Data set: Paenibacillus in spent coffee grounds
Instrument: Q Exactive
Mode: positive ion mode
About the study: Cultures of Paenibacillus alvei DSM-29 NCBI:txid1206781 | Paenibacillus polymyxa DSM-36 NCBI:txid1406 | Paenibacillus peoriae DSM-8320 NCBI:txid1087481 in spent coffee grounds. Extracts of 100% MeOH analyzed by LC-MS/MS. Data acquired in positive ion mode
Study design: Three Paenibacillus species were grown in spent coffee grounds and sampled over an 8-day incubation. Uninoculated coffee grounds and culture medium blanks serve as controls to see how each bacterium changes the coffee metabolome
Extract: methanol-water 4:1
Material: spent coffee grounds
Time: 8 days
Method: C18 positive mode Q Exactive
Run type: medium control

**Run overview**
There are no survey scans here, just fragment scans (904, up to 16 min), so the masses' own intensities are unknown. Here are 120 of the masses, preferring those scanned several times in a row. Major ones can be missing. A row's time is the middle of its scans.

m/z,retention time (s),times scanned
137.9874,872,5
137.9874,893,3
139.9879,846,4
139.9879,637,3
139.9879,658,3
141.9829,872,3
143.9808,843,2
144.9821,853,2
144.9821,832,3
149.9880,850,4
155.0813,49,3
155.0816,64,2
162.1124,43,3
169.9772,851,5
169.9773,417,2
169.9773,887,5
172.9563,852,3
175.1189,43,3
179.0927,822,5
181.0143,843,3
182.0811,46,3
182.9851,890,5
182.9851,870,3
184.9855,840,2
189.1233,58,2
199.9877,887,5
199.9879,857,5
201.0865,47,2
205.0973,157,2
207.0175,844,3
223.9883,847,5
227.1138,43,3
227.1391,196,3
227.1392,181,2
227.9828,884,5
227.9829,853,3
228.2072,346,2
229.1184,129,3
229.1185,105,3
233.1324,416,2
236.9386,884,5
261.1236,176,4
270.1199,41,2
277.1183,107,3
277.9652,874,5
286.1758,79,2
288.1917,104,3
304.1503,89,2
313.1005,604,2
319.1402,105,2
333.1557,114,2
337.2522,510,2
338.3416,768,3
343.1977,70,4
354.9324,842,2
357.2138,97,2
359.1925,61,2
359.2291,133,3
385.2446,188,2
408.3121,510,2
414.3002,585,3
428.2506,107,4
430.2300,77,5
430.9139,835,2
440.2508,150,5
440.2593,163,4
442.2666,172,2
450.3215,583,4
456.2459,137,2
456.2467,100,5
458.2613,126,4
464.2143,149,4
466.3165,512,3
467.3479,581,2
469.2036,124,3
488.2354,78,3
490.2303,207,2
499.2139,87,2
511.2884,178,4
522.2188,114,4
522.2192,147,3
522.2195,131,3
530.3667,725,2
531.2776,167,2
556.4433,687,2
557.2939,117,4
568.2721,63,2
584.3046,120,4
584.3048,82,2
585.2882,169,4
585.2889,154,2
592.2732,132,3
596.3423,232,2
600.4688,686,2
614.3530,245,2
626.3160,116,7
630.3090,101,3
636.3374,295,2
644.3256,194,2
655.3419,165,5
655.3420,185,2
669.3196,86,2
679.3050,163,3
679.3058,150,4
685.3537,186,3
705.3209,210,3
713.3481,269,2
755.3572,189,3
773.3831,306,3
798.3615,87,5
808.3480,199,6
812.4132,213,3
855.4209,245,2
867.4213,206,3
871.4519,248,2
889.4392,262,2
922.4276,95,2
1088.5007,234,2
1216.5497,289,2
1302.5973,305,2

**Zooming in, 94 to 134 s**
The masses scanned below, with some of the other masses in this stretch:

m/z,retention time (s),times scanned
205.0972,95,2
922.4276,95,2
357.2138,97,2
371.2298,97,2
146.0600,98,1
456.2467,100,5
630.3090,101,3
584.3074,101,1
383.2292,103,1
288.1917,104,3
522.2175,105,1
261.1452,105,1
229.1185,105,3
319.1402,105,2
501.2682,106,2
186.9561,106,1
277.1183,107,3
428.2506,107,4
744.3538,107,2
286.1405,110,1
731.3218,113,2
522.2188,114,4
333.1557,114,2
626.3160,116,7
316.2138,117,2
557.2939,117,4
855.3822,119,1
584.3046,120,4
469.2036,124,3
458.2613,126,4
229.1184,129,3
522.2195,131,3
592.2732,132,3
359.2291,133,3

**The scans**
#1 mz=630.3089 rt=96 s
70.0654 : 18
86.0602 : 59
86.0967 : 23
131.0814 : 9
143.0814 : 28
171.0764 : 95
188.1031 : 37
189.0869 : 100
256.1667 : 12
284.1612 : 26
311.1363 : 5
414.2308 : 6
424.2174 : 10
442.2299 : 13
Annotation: Ion C26H44N7O11+, likely [M+H]+ of C26H43N7O11; structure open.
Annotated peaks: m/z 70.0654 C4H8N+; m/z 86.0602 C4H8NO+; m/z 86.0967 C5H12N+; m/z 131.0814 C5H11N2O2+; m/z 143.0814 C6H11N2O2+; m/z 171.0764 C7H11N2O3+; m/z 188.1031 C7H14N3O3+; m/z 189.0869 C7H13N2O4+; m/z 414.2308 C13H32N7O8+; m/z 424.2174 C18H34NO10+

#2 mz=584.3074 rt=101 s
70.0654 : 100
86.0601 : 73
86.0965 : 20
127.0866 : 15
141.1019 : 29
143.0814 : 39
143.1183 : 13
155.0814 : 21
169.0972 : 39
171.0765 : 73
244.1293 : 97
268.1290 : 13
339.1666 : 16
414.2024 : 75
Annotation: Fragments with one fitting formula: 171.0765 C7H11N2O3+, 169.0972 C8H13N2O2+, 155.0814 C7H11N2O2+, 143.1183 C7H15N2O+, 143.0814 C6H11N2O2+, 141.1019 C7H13N2O+, 127.0866 C6H11N2O+, 86.0965 C5H12N+, 86.0601 C4H8NO+, 70.0654 C4H8N+. Tentative formulas, best first: C30H42N5O7+ 0.14. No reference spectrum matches.

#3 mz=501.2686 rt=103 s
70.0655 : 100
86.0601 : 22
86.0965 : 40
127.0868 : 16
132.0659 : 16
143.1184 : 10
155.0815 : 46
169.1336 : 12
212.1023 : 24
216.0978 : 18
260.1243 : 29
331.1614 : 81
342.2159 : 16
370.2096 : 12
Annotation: Ion C21H37N6O8+, likely [M+H]+ of C21H36N6O8; structure open.
Annotated peaks: m/z 70.0655 C4H8N+; m/z 86.0601 C4H8NO+; m/z 86.0965 C5H12N+; m/z 127.0868 C6H11N2O+; m/z 132.0659 C5H10NO3+; m/z 143.1184 C7H15N2O+; m/z 155.0815 C7H11N2O2+; m/z 169.1336 C9H17N2O+; m/z 212.1023 C9H14N3O3+; m/z 216.0978 C8H14N3O4+; m/z 260.1243 C10H18N3O5+; m/z 331.1614 C13H23N4O6+

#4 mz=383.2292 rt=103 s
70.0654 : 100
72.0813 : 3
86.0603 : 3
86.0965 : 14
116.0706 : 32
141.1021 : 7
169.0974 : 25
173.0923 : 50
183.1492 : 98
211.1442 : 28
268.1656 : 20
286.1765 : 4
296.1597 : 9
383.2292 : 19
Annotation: Ion C18H31N4O5+, likely [M+H]+ of C18H30N4O5; structure open.
Chance of each structure for C18H30N4O5 [M+H]+: CCC(C)C(NC(=O)C1CCCN1)C(=O)NCC(=O)N1CCCC1C(=O)O (in silico) 7%; CC(C)CC(NC(=O)C1CCCN1)C(=O)NCC(=O)N1CCCC1C(=O)O (in silico) 6%; something else 87%
Annotated peaks: m/z 70.0654 C4H8N+; m/z 86.0965 C5H12N+; m/z 116.0706 C5H10NO2+; m/z 141.1021 C7H13N2O+; m/z 169.0974 C8H13N2O2+; m/z 173.0923 C7H13N2O3+; m/z 183.1492 C10H19N2O+; m/z 211.1442 C11H19N2O2+; m/z 268.1656 C13H22N3O3+; m/z 286.1765 C13H24N3O4+ (loss of C5H7NO); m/z 296.1597 C14H22N3O4+ (loss of C4H9NO); m/z 383.2292 C18H31N4O5+ (precursor)

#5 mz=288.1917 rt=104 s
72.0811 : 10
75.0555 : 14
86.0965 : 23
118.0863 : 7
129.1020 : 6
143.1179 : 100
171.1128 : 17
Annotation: Ion C13H26N3O4+, likely [M+H]+ of C13H25N3O4; structure open.
Chance of each structure for C13H25N3O4 [M+H]+: Gly-Ile-Val, CCC(C)C(NC(=O)CN)C(=O)NC(C(=O)O)C(C)C 23%; Gly-Leu-Val, CC(C)CC(NC(=O)CN)C(=O)NC(C(=O)O)C(C)C 7%; something else 70%
Annotated peaks: m/z 72.0811 C4H10N+; m/z 75.0555 C2H7N2O+; m/z 86.0965 C5H12N+; m/z 118.0863 C5H12NO2+; m/z 129.1020 C6H13N2O+; m/z 143.1179 C7H15N2O+; m/z 171.1128 C8H15N2O2+

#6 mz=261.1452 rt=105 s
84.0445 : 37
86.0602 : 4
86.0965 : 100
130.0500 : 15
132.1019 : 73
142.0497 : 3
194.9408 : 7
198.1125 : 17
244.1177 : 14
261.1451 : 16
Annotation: Putatively gamma-Glutamylleucine (C11H20N2O5, [M+H]+): CC(C)CC(NC(=O)CCC(N)C(=O)O)C(=O)O No standard was run, so an isomer is possible.
Annotated peaks: m/z 84.0445 C4H6NO+; m/z 86.0602 C4H8NO+; m/z 86.0965 C5H12N+; m/z 130.0500 C5H8NO3+; m/z 132.1019 C6H14NO2+; m/z 142.0497 C6H8NO3+; m/z 198.1125 C10H16NO3+ (loss of CH5NO2); m/z 244.1177 C11H18NO5+ (loss of NH3); m/z 261.1451 C11H21N2O5+ (precursor)

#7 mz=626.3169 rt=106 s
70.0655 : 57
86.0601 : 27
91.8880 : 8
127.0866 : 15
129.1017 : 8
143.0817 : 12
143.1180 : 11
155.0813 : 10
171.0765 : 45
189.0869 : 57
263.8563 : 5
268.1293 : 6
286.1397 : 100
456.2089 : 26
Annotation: Ion C27H44N7O10+, likely [M+H]+ of C27H43N7O10; structure open. Class: Polypeptides.
Annotated peaks: m/z 70.0655 C4H8N+; m/z 86.0601 C4H8NO+; m/z 127.0866 C6H11N2O+; m/z 129.1017 C6H13N2O+; m/z 143.0817 C6H11N2O2+; m/z 143.1180 C7H15N2O+; m/z 155.0813 C7H11N2O2+; m/z 171.0765 C7H11N2O3+; m/z 189.0869 C7H13N2O4+; m/z 268.1293 C12H18N3O4+; m/z 286.1397 C12H20N3O5+; m/z 456.2089 C19H30N5O8+

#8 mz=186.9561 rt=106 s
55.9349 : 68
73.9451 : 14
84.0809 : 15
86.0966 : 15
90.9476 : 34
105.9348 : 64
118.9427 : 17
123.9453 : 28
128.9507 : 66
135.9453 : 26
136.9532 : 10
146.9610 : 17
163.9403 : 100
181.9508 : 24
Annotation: Likely inorganic or metal-containing ion.

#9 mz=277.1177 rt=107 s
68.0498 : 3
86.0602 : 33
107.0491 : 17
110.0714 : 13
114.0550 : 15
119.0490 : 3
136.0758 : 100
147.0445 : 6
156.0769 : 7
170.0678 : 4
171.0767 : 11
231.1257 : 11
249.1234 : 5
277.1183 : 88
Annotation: The ion is C14H17N2O4+.
Annotated peaks: m/z 86.0602 C4H8NO+; m/z 107.0491 C7H7O+; m/z 114.0550 C5H8NO2+; m/z 136.0758 C8H10NO+; m/z 147.0445 C9H7O2+; m/z 171.0767 C7H11N2O3+; m/z 249.1234 C13H17N2O3+ (loss of CO); m/z 277.1183 C14H17N2O4+ (precursor)

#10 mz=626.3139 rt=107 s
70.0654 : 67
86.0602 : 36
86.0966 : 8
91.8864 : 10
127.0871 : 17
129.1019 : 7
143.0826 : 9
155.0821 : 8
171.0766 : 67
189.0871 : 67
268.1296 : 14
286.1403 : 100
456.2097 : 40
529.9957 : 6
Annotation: Ion C27H44N7O10+, likely [M+H]+ of C27H43N7O10; structure open.
Annotated peaks: m/z 70.0654 C4H8N+; m/z 86.0602 C4H8NO+; m/z 86.0966 C5H12N+; m/z 127.0871 C6H11N2O+; m/z 129.1019 C6H13N2O+; m/z 155.0821 C7H11N2O2+; m/z 171.0766 C7H11N2O3+; m/z 189.0871 C7H13N2O4+; m/z 456.2097 C19H30N5O8+

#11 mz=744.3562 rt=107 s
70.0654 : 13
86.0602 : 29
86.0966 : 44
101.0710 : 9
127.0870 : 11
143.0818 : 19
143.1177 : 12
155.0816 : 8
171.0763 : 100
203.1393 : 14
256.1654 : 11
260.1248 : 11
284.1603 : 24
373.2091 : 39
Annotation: Fragments with one fitting formula: 171.0763 C7H11N2O3+, 155.0816 C7H11N2O2+, 143.1177 C7H15N2O+, 143.0818 C6H11N2O2+, 127.0870 C6H11N2O+, 101.0710 C4H9N2O+, 86.0966 C5H12N+, 86.0602 C4H8NO+, 70.0654 C4H8N+. No formula scored well. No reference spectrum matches.

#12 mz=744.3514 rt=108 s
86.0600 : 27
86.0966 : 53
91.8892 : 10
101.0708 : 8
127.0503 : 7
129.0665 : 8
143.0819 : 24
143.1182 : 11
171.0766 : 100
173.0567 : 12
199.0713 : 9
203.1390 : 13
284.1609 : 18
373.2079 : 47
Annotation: Fragments with one fitting formula: 171.0766 C7H11N2O3+, 143.1182 C7H15N2O+, 143.0819 C6H11N2O2+, 127.0503 C5H7N2O2+, 101.0708 C4H9N2O+, 86.0966 C5H12N+, 86.0600 C4H8NO+. No formula scored well. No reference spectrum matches.

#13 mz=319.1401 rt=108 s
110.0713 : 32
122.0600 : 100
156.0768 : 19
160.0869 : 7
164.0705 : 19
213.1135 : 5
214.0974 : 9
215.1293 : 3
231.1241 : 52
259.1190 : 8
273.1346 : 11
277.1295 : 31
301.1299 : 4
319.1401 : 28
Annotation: Ion C15H19N4O4+, likely [M+H]+ of C15H18N4O4; structure open.
Chance of each structure for C15H18N4O4 [M+H]+: CC(=O)c1cccn1CCC(=O)NC(Cc1cnc[nH]1)C(=O)O (in silico) 17%; something else 83%
Annotated peaks: m/z 110.0713 C5H8N3+; m/z 122.0600 C7H8NO+; m/z 156.0768 C6H10N3O2+; m/z 160.0869 C9H10N3+; m/z 164.0705 C9H10NO2+; m/z 213.1135 C12H13N4+; m/z 214.0974 C12H12N3O+; m/z 231.1241 C12H15N4O+ (loss of C3H4O3); m/z 259.1190 C13H15N4O2+ (loss of C2H4O2); m/z 273.1346 C14H17N4O2+ (loss of CH2O2); m/z 277.1295 C13H17N4O3+ (loss of C2H2O); m/z 319.1401 C15H19N4O4+ (precursor)

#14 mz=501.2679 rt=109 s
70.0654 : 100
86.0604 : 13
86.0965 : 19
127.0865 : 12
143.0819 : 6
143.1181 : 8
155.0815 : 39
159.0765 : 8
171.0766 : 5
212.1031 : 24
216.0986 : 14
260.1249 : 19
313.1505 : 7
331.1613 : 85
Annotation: Ion C21H37N6O8+, likely [M+H]+ of C21H36N6O8; structure open.
Annotated peaks: m/z 70.0654 C4H8N+; m/z 86.0604 C4H8NO+; m/z 86.0965 C5H12N+; m/z 127.0865 C6H11N2O+; m/z 143.0819 C6H11N2O2+; m/z 143.1181 C7H15N2O+; m/z 155.0815 C7H11N2O2+; m/z 159.0765 C6H11N2O3+; m/z 171.0766 C7H11N2O3+; m/z 212.1031 C9H14N3O3+; m/z 216.0986 C8H14N3O4+; m/z 260.1249 C10H18N3O5+; m/z 313.1505 C13H21N4O5+; m/z 331.1613 C13H23N4O6+

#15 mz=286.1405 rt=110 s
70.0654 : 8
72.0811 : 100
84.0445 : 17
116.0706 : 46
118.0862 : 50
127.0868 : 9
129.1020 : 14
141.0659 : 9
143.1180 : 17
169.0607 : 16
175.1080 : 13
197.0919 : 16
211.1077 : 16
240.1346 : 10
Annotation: The ion is C12H20N3O5+.
Annotated peaks: m/z 70.0654 C4H8N+; m/z 72.0811 C4H10N+; m/z 84.0445 C4H6NO+; m/z 116.0706 C5H10NO2+; m/z 118.0862 C5H12NO2+; m/z 127.0868 C6H11N2O+; m/z 129.1020 C6H13N2O+; m/z 141.0659 C6H9N2O2+; m/z 143.1180 C7H15N2O+; m/z 169.0607 C7H9N2O3+; m/z 175.1080 C7H15N2O3+; m/z 197.0919 C9H13N2O3+ (loss of C3H7NO2); m/z 211.1077 C10H15N2O3+ (loss of C2H5NO2); m/z 240.1346 C11H18N3O3+ (loss of CH2O2)

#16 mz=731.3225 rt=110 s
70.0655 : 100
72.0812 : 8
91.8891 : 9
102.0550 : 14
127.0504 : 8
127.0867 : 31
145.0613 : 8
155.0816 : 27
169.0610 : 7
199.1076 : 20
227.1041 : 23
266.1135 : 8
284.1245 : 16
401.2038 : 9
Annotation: Fragments with one fitting formula: 169.0610 C7H9N2O3+, 155.0816 C7H11N2O2+, 145.0613 C5H9N2O3+, 127.0867 C6H11N2O+, 127.0504 C5H7N2O2+, 102.0550 C4H8NO2+, 72.0812 C4H10N+, 70.0655 C4H8N+. No formula scored well. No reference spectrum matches.

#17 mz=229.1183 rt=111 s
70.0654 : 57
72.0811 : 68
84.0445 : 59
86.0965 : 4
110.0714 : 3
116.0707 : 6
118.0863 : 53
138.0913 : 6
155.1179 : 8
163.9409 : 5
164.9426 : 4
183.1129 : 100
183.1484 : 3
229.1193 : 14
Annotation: The ion is C10H17N2O4+.
Chance of each structure for C10H16N2O4 [M+H]+: Pyroglutamylvaline, CC(C)C(NC(=O)C1CCC(=O)N1)C(=O)O 29%; 3-(3,6-dioxo-5-propan-2-ylpiperazin-2-yl)propanoic acid, CC(C)C1NC(=O)C(CCC(=O)O)NC1=O 7%; something else 64%
Annotated peaks: m/z 70.0654 C4H8N+; m/z 72.0811 C4H10N+; m/z 84.0445 C4H6NO+; m/z 86.0965 C5H12N+; m/z 116.0707 C5H10NO2+; m/z 118.0863 C5H12NO2+; m/z 138.0913 C8H12NO+ (loss of C2H5NO3); m/z 155.1179 C8H15N2O+ (loss of C2H2O3); m/z 183.1129 C9H15N2O2+ (loss of CH2O2); m/z 229.1193 C10H17N2O4+ (precursor)

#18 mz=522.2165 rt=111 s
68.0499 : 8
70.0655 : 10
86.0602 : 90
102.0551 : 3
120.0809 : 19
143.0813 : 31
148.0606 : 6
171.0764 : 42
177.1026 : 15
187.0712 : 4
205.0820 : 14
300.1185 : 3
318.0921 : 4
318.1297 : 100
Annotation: Fragments with one fitting formula: 171.0764 C7H11N2O3+, 148.0606 C5H10NO4+, 143.0813 C6H11N2O2+, 120.0809 C8H10N+, 86.0602 C4H8NO+, 70.0655 C4H8N+, 68.0499 C4H6N+. No formula scored well. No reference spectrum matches.

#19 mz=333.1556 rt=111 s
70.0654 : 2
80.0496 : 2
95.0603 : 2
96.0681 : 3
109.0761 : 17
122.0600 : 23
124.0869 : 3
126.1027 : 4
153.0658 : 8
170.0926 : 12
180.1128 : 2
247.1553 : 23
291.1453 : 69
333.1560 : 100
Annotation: Ion formula probably C16H21N4O4+.
Annotated peaks: m/z 109.0761 C6H9N2+; m/z 122.0600 C7H8NO+; m/z 126.1027 C6H12N3+; m/z 153.0658 C7H9N2O2+; m/z 170.0926 C7H12N3O2+; m/z 247.1553 C13H19N4O+ (loss of C3H2O3); m/z 291.1453 C14H19N4O3+ (loss of C2H2O); m/z 333.1560 C16H21N4O4+ (precursor)

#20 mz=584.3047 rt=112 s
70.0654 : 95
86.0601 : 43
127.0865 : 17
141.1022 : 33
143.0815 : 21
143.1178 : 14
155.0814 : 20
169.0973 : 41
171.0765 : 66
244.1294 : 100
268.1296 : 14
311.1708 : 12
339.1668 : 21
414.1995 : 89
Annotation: Ion formula probably C25H42N7O9+.
Annotated peaks: m/z 70.0654 C4H8N+; m/z 86.0601 C4H8NO+; m/z 127.0865 C6H11N2O+; m/z 141.1022 C7H13N2O+; m/z 143.0815 C6H11N2O2+; m/z 143.1178 C7H15N2O+; m/z 155.0814 C7H11N2O2+; m/z 169.0973 C8H13N2O2+; m/z 171.0765 C7H11N2O3+; m/z 244.1294 C10H18N3O4+; m/z 339.1668 C15H23N4O5+

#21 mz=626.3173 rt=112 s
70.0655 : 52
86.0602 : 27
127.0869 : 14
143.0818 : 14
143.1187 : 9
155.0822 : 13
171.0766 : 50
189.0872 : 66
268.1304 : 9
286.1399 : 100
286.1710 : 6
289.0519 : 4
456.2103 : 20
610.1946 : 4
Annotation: Ion C27H44N7O10+, likely [M+H]+ of C27H43N7O10; structure open.
Annotated peaks: m/z 70.0655 C4H8N+; m/z 86.0602 C4H8NO+; m/z 127.0869 C6H11N2O+; m/z 143.0818 C6H11N2O2+; m/z 143.1187 C7H15N2O+; m/z 155.0822 C7H11N2O2+; m/z 171.0766 C7H11N2O3+; m/z 189.0872 C7H13N2O4+; m/z 268.1304 C13H14N7+; m/z 286.1399 C12H20N3O5+

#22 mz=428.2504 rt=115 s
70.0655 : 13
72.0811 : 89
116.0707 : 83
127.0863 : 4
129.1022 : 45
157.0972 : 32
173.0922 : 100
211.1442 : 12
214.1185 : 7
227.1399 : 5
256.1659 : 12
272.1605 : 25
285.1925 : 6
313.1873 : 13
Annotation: Ion C19H34N5O6+, likely [M+H]+ of C19H33N5O6; structure open.
Chance of each structure for C19H33N5O6 [M+H]+: CC(C)C(NC(=O)CN)C(=O)NC(C(=O)NCC(=O)N1CCCC1C(=O)O)C(C)C (in silico) 17%; CC(C)C(N)C(=O)NCC(=O)NC(C(=O)NCC(=O)N1CCCC1C(=O)O)C(C)C (in silico) 5%; something else 78%
Annotated peaks: m/z 70.0655 C4H8N+; m/z 72.0811 C4H10N+; m/z 116.0707 C5H10NO2+; m/z 127.0863 C6H11N2O+; m/z 129.1022 C6H13N2O+; m/z 157.0972 C7H13N2O2+; m/z 173.0922 C7H13N2O3+; m/z 211.1442 C11H19N2O2+; m/z 214.1185 C9H16N3O3+; m/z 227.1399 C11H19N2O3+; m/z 256.1659 C12H22N3O3+; m/z 272.1605 C12H22N3O4+; m/z 285.1925 C13H25N4O3+; m/z 313.1873 C14H25N4O4+

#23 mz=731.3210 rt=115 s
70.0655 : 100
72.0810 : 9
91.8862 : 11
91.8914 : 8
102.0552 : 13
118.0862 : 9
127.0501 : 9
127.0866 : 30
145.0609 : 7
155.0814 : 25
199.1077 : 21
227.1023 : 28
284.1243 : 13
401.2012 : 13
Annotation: Fragments with one fitting formula: 155.0814 C7H11N2O2+, 145.0609 C5H9N2O3+, 127.0866 C6H11N2O+, 127.0501 C5H7N2O2+, 118.0862 C5H12NO2+, 102.0552 C4H8NO2+, 72.0810 C4H10N+, 70.0655 C4H8N+. No formula scored well. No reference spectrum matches.

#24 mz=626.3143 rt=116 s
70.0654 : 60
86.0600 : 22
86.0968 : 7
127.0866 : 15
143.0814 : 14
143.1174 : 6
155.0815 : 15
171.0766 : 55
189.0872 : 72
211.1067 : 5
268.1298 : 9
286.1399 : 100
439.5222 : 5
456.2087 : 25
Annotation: Ion C27H44N7O10+, likely [M+H]+ of C27H43N7O10; structure open.
Annotated peaks: m/z 70.0654 C4H8N+; m/z 86.0600 C4H8NO+; m/z 86.0968 C5H12N+; m/z 127.0866 C6H11N2O+; m/z 143.0814 C6H11N2O2+; m/z 143.1174 C7H15N2O+; m/z 155.0815 C7H11N2O2+; m/z 171.0766 C7H11N2O3+; m/z 189.0872 C7H13N2O4+; m/z 286.1399 C12H20N3O5+; m/z 456.2087 C19H30N5O8+

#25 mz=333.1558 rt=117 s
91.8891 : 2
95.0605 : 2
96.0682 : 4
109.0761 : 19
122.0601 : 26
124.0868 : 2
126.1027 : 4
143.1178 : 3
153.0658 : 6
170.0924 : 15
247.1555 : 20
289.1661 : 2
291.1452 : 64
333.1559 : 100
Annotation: Ion formula probably C16H21N4O4+. Class: Carboxylic acids and derivatives.
Annotated peaks: m/z 109.0761 C6H9N2+; m/z 122.0601 C7H8NO+; m/z 126.1027 C6H12N3+; m/z 143.1178 C7H15N2O+; m/z 153.0658 C7H9N2O2+; m/z 170.0924 C7H12N3O2+; m/z 247.1555 C13H19N4O+ (loss of C3H2O3); m/z 291.1452 C14H19N4O3+ (loss of C2H2O); m/z 333.1559 C16H21N4O4+ (precursor)

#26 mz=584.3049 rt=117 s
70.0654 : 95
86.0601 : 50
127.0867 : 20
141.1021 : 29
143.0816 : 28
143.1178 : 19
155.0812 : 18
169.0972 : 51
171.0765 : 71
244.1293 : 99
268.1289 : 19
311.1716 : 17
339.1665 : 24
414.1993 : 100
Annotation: Ion formula probably C25H42N7O9+.
Annotated peaks: m/z 70.0654 C4H8N+; m/z 86.0601 C4H8NO+; m/z 127.0867 C6H11N2O+; m/z 141.1021 C7H13N2O+; m/z 143.0816 C6H11N2O2+; m/z 143.1178 C7H15N2O+; m/z 155.0812 C7H11N2O2+; m/z 169.0972 C8H13N2O2+; m/z 171.0765 C7H11N2O3+; m/z 244.1293 C10H18N3O4+; m/z 268.1289 C12H18N3O4+; m/z 311.1716 C14H23N4O4+; m/z 339.1665 C15H23N4O5+; m/z 414.1993 C17H28N5O7+

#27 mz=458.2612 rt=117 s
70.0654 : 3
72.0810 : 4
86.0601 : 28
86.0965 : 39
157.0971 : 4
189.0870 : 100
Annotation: The ion is C20H36N5O7+. Class: Carboxylic acids and derivatives.
Annotated peaks: m/z 86.0601 C4H8NO+; m/z 86.0965 C5H12N+; m/z 189.0870 C7H13N2O4+

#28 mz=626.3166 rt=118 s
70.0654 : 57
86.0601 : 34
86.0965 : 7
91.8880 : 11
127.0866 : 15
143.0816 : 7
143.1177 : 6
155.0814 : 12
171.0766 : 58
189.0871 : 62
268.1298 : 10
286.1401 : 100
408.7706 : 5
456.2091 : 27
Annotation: Ion C27H44N7O10+, likely [M+H]+ of C27H43N7O10; structure open.
Annotated peaks: m/z 70.0654 C4H8N+; m/z 86.0601 C4H8NO+; m/z 86.0965 C5H12N+; m/z 127.0866 C6H11N2O+; m/z 143.0816 C6H11N2O2+; m/z 143.1177 C7H15N2O+; m/z 155.0814 C7H11N2O2+; m/z 171.0766 C7H11N2O3+; m/z 189.0871 C7H13N2O4+; m/z 286.1401 C12H20N3O5+; m/z 456.2091 C19H30N5O8+

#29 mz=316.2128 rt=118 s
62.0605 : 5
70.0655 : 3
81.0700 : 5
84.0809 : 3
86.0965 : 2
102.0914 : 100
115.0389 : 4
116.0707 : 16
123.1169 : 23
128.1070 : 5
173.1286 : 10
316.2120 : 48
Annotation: Ion C16H30NO5+, likely [M+H]+ of C16H29NO5; structure open. A better scan would help confirm this.
Chance of each structure for C16H29NO5 [M+H]+: COC(=O)CCC(=O)OCCN1C(C)(C)CC(O)CC1(C)C 9%; CC1(C)CC(OC(=O)CCCC(=O)O)CC(C)(C)N1CCO (in silico) 3%; something else 88%
Annotated peaks: m/z 62.0605 C2H8NO+; m/z 81.0700 C6H9+; m/z 102.0914 C5H12NO+; m/z 116.0707 C5H10NO2+; m/z 123.1169 C9H15+; m/z 128.1070 C7H14NO+; m/z 316.2120 C16H30NO5+ (precursor)

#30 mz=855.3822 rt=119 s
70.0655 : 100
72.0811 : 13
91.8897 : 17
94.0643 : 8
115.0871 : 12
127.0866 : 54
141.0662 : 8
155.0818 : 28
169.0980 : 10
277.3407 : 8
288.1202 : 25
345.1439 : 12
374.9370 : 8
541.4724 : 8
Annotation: Fragments with one fitting formula: 155.0818 C7H11N2O2+, 141.0662 C6H9N2O2+, 127.0866 C6H11N2O+, 115.0871 C5H11N2O+, 72.0811 C4H10N+, 70.0655 C4H8N+. No formula scored well. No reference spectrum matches.

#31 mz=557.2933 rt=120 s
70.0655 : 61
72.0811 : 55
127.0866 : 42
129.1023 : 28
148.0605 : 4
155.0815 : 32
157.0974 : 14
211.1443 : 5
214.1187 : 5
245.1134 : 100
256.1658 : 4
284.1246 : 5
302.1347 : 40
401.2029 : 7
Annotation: Ion C24H41N6O9+, likely [M+H]+ of C24H40N6O9; structure open. Class: Polypeptides.
Chance of each structure for C24H40N6O9 [M+H]+: CC(C)C(NC(=O)CN)C(=O)NC(C(=O)NCC(=O)N1CCCC1C(=O)NC(CCC(=O)O)C(=O)O)C(C)C (in silico) 13%; CC(C)C(N)C(=O)NCC(=O)NC(C(=O)NCC(=O)N1CCCC1C(=O)NC(CCC(=O)O)C(=O)O)C(C)C (in silico) 4%; something else 83%
Annotated peaks: m/z 70.0655 C4H8N+; m/z 72.0811 C4H10N+; m/z 127.0866 C6H11N2O+; m/z 129.1023 C6H13N2O+; m/z 155.0815 C7H11N2O2+; m/z 157.0974 C7H13N2O2+; m/z 211.1443 C11H19N2O2+; m/z 214.1187 C9H16N3O3+; m/z 245.1134 C10H17N2O5+; m/z 284.1246 C12H18N3O5+; m/z 302.1347 C12H20N3O6+; m/z 401.2029 C17H29N4O7+

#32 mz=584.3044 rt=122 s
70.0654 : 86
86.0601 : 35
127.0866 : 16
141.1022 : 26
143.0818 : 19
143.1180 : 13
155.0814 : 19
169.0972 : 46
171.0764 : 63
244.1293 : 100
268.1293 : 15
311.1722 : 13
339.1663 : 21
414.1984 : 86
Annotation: Ion formula probably C25H42N7O9+.
Annotated peaks: m/z 70.0654 C4H8N+; m/z 86.0601 C4H8NO+; m/z 127.0866 C6H11N2O+; m/z 141.1022 C7H13N2O+; m/z 143.0818 C6H11N2O2+; m/z 143.1180 C7H15N2O+; m/z 155.0814 C7H11N2O2+; m/z 169.0972 C8H13N2O2+; m/z 171.0764 C7H11N2O3+; m/z 244.1293 C10H18N3O4+; m/z 268.1293 C12H18N3O4+; m/z 311.1722 C14H23N4O4+; m/z 339.1663 C15H23N4O5+; m/z 414.1984 C17H28N5O7+

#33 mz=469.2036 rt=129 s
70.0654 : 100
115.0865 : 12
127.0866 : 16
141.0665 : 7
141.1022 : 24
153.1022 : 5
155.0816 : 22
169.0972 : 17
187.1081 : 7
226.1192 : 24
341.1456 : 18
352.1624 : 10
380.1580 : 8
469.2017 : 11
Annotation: Fragments with one fitting formula: 169.0972 C8H13N2O2+, 155.0816 C7H11N2O2+, 153.1022 C8H13N2O+, 141.1022 C7H13N2O+, 127.0866 C6H11N2O+, 115.0865 C5H11N2O+, 70.0654 C4H8N+. Tentative formulas, best first: C19H29N6O8+ 0.09. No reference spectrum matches.

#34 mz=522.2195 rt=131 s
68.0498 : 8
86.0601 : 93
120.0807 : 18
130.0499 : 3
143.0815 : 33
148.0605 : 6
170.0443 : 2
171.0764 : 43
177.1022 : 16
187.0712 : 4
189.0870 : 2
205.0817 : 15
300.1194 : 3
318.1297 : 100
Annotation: Ion C23H32N5O9+, likely [M+H]+ of C23H31N5O9; structure open. Class: Carboxylic acids and derivatives.
Chance of each structure for C23H31N5O9 [M+H]+: NCC(=O)NC(Cc1ccccc1)C(=O)N1CC(O)CC1C(=O)NCC(=O)NC(CCC(=O)O)C(=O)O (in silico) 20%; something else 80%
Annotated peaks: m/z 68.0498 C4H6N+; m/z 86.0601 C4H8NO+; m/z 120.0807 C8H10N+; m/z 143.0815 C6H11N2O2+; m/z 148.0605 C5H10NO4+; m/z 171.0764 C7H11N2O3+; m/z 177.1022 C10H13N2O+; m/z 205.0817 C7H13N2O5+; m/z 318.1297 C12H20N3O7+

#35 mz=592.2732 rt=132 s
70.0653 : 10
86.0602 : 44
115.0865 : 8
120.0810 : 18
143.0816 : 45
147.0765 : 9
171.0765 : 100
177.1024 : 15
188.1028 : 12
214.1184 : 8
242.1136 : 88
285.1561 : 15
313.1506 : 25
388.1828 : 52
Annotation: Ion C26H38N7O9+, likely [M+H]+ of C26H37N7O9; structure open.
Chance of each structure for C26H37N7O9 [M+H]+: CC(NC(=O)CNC(=O)C1CC(O)CN1C(=O)C(Cc1ccccc1)NC(=O)CN)C(=O)NC(C)C(=O)NCC(=O)O (in silico) 15%; something else 85%
Annotated peaks: m/z 70.0653 C4H8N+; m/z 86.0602 C4H8NO+; m/z 115.0865 C5H11N2O+; m/z 120.0810 C8H10N+; m/z 143.0816 C6H11N2O2+; m/z 147.0765 C5H11N2O3+; m/z 171.0765 C7H11N2O3+; m/z 177.1024 C10H13N2O+; m/z 188.1028 C7H14N3O3+; m/z 214.1184 C9H16N3O3+; m/z 242.1136 C10H16N3O4+; m/z 285.1561 C12H21N4O4+; m/z 313.1506 C13H21N4O5+; m/z 388.1828 C15H26N5O7+

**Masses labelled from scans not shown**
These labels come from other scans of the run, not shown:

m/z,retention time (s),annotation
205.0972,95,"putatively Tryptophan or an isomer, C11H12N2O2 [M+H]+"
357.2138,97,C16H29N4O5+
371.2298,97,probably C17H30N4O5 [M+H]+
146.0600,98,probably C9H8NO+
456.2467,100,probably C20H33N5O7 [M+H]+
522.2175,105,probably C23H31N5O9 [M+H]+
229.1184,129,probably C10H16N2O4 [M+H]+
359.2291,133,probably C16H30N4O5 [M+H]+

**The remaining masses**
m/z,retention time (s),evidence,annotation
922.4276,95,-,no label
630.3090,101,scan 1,probably C26H43N7O11 [M+H]+
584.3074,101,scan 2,no label
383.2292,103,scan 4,probably C18H30N4O5 [M+H]+
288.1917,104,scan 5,probably C13H25N3O4 [M+H]+
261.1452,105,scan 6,"putatively gamma-Glutamylleucine or an isomer, C11H20N2O5 [M+H]+"
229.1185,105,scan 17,C10H17N2O4+
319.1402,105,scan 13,probably C15H18N4O4 [M+H]+
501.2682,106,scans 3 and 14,probably C21H36N6O8 [M+H]+
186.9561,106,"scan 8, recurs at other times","probably an inorganic or metal-containing ion (perhaps background, or a peak's tail)"
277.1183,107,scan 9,C14H17N2O4+
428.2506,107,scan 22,probably C19H33N5O6 [M+H]+
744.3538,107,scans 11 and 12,no label
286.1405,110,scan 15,C12H20N3O5+
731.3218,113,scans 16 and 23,no label
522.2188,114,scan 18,no label
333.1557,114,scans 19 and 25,tentatively C16H21N4O4+
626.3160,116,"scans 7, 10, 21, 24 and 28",probably C27H43N7O10 [M+H]+
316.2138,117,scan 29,probably C16H29NO5 [M+H]+
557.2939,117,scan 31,probably C24H40N6O9 [M+H]+
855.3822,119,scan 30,no label
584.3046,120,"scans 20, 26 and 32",tentatively C25H42N7O9+
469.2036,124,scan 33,no label
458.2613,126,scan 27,C20H36N5O7+
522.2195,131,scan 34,probably C23H31N5O9 [M+H]+
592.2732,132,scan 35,probably C26H37N7O9 [M+H]+